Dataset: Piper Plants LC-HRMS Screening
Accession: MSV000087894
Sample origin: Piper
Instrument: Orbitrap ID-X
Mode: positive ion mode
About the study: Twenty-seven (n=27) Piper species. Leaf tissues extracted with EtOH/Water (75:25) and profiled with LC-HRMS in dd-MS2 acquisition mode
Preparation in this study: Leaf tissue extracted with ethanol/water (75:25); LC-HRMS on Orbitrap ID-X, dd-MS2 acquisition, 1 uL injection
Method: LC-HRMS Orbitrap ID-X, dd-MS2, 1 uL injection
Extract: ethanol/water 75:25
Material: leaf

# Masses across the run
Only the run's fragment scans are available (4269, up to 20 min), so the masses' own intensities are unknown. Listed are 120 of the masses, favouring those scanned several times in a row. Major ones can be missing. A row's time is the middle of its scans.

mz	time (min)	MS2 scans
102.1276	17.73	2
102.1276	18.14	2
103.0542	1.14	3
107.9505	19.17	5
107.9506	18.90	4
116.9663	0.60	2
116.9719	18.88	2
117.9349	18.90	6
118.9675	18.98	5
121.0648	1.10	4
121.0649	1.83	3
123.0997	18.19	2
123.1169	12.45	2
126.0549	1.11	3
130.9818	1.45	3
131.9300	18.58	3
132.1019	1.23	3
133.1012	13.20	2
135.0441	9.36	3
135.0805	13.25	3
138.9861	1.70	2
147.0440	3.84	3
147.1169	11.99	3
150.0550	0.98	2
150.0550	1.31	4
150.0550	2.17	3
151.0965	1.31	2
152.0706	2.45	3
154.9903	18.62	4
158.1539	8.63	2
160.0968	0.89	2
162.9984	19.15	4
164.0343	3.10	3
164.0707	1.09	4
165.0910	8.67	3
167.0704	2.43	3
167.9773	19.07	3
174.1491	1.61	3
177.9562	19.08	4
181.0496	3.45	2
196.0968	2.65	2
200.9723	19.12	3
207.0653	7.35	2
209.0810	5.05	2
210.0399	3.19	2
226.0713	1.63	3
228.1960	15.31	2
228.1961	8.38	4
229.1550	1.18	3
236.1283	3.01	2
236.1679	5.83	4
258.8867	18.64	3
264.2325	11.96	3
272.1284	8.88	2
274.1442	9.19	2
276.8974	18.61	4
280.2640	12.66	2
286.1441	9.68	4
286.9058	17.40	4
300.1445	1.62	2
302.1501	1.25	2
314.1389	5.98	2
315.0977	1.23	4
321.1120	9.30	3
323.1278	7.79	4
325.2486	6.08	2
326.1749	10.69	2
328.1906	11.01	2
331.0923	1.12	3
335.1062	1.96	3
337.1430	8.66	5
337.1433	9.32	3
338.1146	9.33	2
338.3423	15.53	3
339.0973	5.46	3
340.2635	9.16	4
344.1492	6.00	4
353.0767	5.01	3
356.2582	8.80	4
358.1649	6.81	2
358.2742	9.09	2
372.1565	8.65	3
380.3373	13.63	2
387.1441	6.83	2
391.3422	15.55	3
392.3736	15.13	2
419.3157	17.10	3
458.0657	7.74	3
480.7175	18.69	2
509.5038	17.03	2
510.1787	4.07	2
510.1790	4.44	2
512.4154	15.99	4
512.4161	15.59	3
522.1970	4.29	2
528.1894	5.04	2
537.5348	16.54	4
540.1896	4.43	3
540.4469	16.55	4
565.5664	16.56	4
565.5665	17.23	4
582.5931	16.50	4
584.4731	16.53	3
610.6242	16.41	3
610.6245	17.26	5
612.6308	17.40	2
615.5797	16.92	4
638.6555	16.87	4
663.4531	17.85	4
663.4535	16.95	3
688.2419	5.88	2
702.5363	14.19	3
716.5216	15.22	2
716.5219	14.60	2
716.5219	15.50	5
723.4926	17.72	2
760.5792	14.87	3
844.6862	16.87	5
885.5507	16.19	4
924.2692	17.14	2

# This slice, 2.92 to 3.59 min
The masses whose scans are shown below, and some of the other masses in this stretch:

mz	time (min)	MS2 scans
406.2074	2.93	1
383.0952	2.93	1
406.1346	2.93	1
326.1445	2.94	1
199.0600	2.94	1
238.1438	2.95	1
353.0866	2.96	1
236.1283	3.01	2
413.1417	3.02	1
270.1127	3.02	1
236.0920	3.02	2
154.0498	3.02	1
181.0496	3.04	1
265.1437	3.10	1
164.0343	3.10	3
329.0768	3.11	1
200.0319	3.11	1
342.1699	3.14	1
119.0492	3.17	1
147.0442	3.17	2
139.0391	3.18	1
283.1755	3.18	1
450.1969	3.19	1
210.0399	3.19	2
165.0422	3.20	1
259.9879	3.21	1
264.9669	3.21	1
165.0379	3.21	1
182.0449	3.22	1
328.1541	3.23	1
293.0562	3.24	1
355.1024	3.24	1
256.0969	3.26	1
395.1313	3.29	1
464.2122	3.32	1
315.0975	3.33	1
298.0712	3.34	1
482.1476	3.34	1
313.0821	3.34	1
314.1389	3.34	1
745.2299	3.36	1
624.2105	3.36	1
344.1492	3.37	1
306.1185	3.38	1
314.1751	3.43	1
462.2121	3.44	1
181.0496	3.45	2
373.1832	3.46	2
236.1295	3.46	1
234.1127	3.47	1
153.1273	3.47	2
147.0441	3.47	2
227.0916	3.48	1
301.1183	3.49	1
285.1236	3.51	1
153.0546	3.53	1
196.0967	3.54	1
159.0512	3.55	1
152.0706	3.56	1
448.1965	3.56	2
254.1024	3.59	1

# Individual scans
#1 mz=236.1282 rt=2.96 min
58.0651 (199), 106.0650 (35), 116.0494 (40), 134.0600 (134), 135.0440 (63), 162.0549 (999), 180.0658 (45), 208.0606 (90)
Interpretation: Ion formula C13H18NO3+; adduct and structure open. Estimated probability 0.98.

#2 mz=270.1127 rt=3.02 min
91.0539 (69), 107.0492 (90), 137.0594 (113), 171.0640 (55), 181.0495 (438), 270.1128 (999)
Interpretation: Small ions: 107.0492 C7H7O+, 91.0539 C7H7+. Formula: undetermined. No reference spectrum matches.

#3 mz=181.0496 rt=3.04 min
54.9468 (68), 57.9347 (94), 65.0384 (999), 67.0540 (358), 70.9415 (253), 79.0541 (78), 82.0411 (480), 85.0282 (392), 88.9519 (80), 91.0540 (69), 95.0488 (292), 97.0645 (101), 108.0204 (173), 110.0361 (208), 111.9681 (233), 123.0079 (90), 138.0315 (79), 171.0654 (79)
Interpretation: Ion formula C9H9O4+; adduct and structure open. Estimated probability 1.00. Class: Benzene and substituted derivatives.

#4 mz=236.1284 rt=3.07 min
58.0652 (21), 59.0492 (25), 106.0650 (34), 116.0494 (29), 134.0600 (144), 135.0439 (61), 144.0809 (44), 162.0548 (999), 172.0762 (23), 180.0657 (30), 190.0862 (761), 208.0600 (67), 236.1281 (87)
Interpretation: Ion formula C13H18NO3+; adduct and structure open. Estimated probability 0.98.

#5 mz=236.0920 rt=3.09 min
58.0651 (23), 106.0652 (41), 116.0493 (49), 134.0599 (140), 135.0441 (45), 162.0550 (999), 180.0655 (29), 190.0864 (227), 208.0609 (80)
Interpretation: Likely formula C12H13NO4 ([M+H]+, ion C12H14NO4+). Estimated probability 0.85.

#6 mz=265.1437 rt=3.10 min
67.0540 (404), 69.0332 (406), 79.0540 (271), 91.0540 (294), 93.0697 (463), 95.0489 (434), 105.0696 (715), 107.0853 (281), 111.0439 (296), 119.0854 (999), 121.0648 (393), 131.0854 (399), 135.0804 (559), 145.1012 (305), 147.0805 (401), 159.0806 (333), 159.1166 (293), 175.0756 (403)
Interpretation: Ion formula C15H21O4+; adduct and structure open. Estimated probability 1.00.

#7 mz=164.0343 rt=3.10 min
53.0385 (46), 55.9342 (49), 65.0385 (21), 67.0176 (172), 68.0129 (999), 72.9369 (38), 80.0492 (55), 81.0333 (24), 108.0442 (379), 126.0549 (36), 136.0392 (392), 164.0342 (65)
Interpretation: Ion formula C8H6NO3+; adduct and structure open. Estimated probability 1.00.

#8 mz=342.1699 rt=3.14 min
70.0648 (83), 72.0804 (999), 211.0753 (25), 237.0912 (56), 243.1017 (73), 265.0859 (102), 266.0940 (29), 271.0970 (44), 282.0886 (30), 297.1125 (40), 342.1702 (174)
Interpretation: Ion formula C20H24NO4+; adduct and structure open. Estimated probability 1.00.

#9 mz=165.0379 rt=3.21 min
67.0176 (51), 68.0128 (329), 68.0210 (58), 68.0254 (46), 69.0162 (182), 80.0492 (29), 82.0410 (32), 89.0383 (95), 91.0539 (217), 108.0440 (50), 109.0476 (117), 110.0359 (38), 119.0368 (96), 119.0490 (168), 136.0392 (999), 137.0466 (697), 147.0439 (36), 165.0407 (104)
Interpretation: Ion formula C8H6NO3+; adduct and structure open. What was isolated is the M+1 isotope of that ion.

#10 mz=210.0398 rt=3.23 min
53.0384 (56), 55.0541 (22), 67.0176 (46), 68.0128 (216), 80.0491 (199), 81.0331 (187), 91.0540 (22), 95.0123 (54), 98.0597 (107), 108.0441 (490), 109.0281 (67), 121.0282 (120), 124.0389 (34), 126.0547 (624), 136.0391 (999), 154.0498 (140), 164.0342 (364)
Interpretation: Likely formula C9H7NO5 ([M+H]+, ion C9H8NO5+). Estimated probability 0.75.

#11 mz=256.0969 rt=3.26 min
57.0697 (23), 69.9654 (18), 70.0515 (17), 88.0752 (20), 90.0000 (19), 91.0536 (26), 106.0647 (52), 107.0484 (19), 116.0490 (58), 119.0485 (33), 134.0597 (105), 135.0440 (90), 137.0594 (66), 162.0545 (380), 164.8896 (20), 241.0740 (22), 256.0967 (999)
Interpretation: Likely formula C15H13NO3 ([M+H]+, ion C15H14NO3+). Estimated probability 0.86.
Ranked candidates for C15H13NO3 [M+H]+: 18% Oc1ccc(C2=NCCc3cc(O)c(O)cc32)cc1 (in silico); 4% 3-(4-hydroxyphenyl)-2-methyl-2H-1,4-benzoxazin-7-ol, CC1Oc2cc(O)ccc2N=C1c1ccc(O)cc1; 78% other

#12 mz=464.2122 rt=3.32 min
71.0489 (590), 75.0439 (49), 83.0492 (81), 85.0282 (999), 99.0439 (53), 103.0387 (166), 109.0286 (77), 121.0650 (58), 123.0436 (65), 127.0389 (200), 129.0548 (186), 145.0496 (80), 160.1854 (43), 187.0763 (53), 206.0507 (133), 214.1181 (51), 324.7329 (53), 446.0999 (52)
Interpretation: Likely formula C20H30O11 ([M+NH4]+, ion C20H34NO11+). Estimated probability 0.96.
Ranked candidates for C20H30O11 [M+NH4]+: 7% crosatoside B, CC1OC(OC2C(OCCc3ccc(O)cc3)OC(CO)C(O)C2O)C(O)C(O)C1O; 4% CC1OC(OCC2OC(Oc3ccc(CCO)cc3)C(O)C(O)C2O)C(O)C(O)C1O; 89% other

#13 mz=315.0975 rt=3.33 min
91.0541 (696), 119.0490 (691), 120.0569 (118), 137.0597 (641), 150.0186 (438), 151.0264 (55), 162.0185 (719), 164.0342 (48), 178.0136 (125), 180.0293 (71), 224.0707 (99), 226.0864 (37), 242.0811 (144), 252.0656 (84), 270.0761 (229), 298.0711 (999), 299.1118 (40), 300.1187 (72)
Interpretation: Ion formula C16H15N2O5+; adduct and structure open. Estimated probability 0.99.

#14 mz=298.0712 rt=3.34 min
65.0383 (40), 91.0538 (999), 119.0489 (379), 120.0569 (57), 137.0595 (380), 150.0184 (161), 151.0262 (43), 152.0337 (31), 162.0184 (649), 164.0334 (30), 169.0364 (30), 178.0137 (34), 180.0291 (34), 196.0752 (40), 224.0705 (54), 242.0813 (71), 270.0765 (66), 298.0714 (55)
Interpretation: Ion formula C16H12NO5+; adduct and structure open. Estimated probability 0.96.

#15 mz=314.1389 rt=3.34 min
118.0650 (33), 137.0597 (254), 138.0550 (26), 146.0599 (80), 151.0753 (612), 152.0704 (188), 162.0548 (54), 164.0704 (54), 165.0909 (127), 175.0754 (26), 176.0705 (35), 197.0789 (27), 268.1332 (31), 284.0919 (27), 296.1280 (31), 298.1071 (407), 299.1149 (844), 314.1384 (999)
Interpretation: Likely formula C18H19NO4 ([M+H]+, ion C18H20NO4+). Estimated probability 0.71.

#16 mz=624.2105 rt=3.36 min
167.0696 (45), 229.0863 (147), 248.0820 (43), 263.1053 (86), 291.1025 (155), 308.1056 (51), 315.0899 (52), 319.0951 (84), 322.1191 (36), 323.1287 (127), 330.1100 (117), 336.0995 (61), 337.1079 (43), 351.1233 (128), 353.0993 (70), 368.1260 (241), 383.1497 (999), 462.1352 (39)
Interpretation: Tentative formulas, best first: C31H35N3O9P+, score 0.09. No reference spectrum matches.

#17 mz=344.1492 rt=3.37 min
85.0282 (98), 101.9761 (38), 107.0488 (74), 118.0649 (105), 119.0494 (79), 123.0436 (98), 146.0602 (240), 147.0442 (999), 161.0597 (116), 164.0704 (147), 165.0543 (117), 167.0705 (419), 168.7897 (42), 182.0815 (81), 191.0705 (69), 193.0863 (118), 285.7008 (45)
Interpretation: Tentative composition C19H22NO5+. Estimated probability 0.53.

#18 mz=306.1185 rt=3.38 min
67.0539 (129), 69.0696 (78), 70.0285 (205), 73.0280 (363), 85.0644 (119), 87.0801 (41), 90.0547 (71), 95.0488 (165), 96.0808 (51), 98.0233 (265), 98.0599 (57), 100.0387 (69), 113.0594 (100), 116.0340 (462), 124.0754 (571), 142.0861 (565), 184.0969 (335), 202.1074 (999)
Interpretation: Ion formula C12H20NO8+; adduct and structure open. Estimated probability 0.99. Class: Carboxylic acids and derivatives.

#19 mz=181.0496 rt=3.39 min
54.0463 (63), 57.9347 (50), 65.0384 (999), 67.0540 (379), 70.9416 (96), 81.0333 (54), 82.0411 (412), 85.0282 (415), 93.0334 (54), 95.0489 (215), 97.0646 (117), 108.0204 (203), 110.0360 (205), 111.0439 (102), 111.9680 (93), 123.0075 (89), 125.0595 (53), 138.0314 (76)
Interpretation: Losses from the precursor: C3H2O3 to 95.0489. Likely Syringic acid, COc1cc(C(=O)O)cc(OC)c1O (C9H10O5, [M+H-H2O]+). Estimated probability 0.71. Class: Benzene and substituted derivatives.
Ranked candidates for C9H10O5 [M+H-H2O]+: 71% Syringic acid, COc1cc(C(=O)O)cc(OC)c1O; 5% 3-Hydroxy-4,5-dimethoxybenzoic acid, COc1cc(C(=O)O)cc(O)c1OC; 24% other

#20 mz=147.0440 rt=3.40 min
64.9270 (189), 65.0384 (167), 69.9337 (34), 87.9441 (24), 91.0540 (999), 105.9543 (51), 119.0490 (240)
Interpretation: Ion formula C9H7O2+; adduct and structure open. Estimated probability 1.00.

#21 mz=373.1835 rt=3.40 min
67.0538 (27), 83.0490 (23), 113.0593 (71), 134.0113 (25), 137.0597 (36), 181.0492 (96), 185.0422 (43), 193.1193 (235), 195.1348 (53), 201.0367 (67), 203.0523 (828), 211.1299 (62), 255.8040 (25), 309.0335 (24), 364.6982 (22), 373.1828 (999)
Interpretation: Likely formula C16H30O8 ([M+Na]+, ion C16H30NaO8+). Estimated probability 0.96. Class: Fatty Acyls.

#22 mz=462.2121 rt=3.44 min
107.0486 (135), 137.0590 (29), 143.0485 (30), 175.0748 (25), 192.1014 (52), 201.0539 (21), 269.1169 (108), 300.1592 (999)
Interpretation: Likely formula C24H31NO8 ([M+H]+, ion C24H32NO8+). Estimated probability 0.99. Class: Isoquinolines and derivatives.

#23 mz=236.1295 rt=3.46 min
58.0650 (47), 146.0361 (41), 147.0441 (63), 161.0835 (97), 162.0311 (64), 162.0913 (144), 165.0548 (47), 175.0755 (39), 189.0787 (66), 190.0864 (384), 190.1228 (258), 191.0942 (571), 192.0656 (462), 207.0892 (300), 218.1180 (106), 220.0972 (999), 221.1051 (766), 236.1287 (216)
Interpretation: Ion formula C13H18NO3+; adduct and structure open. Estimated probability 0.98.

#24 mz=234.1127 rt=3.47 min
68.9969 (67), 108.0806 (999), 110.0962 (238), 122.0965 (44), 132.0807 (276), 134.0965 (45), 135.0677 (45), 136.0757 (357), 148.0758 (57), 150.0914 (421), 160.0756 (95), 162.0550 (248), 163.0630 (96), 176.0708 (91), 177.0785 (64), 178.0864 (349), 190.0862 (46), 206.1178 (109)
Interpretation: Likely formula C13H15NO3 ([M+H]+, ion C13H16NO3+). Estimated probability 0.96.
Ranked candidates for C13H15NO3 [M+H]+: 6% CCOC1=CC(=O)c2c(c(C)c(C)n2C)C1=O (in silico); 5% C=C1Cc2oc(=O)cc(CC)c2C(=O)N1CC; 89% other

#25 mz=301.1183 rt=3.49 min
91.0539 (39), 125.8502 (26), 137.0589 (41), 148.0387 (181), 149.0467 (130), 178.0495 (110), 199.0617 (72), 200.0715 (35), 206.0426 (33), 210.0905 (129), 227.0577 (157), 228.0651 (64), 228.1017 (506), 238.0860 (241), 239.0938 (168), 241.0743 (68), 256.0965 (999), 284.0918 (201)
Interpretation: Ion formula C16H17N2O4+; adduct and structure open. Estimated probability 0.99.

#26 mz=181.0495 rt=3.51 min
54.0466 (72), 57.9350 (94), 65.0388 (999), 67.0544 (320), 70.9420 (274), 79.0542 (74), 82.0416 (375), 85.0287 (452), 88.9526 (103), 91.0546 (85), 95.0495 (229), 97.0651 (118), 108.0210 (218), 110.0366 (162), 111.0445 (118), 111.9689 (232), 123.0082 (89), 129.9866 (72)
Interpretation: Ion formula C9H9O4+; adduct and structure open. Estimated probability 1.00. Class: Benzene and substituted derivatives. May be an in-source fragment.

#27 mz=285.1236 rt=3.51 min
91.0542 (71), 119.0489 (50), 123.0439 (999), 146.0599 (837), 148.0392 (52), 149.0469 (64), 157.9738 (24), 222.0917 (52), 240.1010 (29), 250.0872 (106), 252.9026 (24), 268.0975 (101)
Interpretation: Ion formula C16H17N2O3+; adduct and structure open. Estimated probability 0.97.

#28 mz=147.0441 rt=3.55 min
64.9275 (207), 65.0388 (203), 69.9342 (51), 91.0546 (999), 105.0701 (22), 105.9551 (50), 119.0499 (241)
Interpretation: Ion formula C9H7O2+; adduct and structure open. Estimated probability 1.00.

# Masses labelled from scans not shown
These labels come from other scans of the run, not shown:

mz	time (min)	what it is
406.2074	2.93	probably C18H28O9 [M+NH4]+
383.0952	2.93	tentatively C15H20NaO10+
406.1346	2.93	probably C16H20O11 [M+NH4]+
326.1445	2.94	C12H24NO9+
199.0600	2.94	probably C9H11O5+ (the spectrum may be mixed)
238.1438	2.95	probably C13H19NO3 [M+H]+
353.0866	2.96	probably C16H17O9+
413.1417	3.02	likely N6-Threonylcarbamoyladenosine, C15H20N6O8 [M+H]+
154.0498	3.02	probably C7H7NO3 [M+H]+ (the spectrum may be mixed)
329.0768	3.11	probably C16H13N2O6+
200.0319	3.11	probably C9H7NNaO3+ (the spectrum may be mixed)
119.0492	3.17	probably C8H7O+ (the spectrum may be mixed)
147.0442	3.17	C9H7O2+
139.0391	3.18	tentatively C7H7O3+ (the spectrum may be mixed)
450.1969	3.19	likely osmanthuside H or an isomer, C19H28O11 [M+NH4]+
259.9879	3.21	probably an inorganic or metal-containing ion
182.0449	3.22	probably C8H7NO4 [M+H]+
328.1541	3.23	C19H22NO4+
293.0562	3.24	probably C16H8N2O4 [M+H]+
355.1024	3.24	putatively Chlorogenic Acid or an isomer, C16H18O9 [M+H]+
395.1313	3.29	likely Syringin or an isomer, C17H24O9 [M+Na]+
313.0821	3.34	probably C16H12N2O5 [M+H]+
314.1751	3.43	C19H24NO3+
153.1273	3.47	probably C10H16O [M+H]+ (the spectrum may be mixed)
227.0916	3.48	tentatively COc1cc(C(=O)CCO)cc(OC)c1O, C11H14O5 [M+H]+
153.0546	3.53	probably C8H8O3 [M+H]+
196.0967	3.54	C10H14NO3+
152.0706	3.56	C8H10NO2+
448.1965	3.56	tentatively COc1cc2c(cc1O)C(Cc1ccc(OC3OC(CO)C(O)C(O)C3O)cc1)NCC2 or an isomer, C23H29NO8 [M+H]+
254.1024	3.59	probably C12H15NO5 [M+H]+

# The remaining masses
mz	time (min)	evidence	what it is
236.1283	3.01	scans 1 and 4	C13H18NO3+
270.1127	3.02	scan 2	unlabelled
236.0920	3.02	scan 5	probably C12H13NO4 [M+H]+
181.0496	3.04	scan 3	C9H9O4+
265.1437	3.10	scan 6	C15H21O4+
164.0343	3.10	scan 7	C8H6NO3+
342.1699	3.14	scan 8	C20H24NO4+
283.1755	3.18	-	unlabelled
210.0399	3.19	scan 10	probably C9H7NO5 [M+H]+
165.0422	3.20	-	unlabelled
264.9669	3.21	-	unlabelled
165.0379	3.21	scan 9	perhaps an isotope peak of C8H6NO3+
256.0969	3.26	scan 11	probably C15H13NO3 [M+H]+
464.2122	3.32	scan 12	probably C20H30O11 [M+NH4]+
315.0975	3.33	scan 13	C16H15N2O5+
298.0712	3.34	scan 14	C16H12NO5+
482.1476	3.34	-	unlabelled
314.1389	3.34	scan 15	probably C18H19NO4 [M+H]+
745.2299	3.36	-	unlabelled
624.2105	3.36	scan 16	unlabelled
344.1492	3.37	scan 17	tentatively C19H22NO5+
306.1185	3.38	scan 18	C12H20NO8+
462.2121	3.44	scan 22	probably C24H31NO8 [M+H]+
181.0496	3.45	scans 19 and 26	likely Syringic acid, C9H10O5 [M+H-H2O]+
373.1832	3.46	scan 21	probably C16H30O8 [M+Na]+
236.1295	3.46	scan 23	C13H18NO3+
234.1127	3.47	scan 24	probably C13H15NO3 [M+H]+
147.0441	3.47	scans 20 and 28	C9H7O2+
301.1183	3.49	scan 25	C16H17N2O4+
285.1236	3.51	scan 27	C16H17N2O3+
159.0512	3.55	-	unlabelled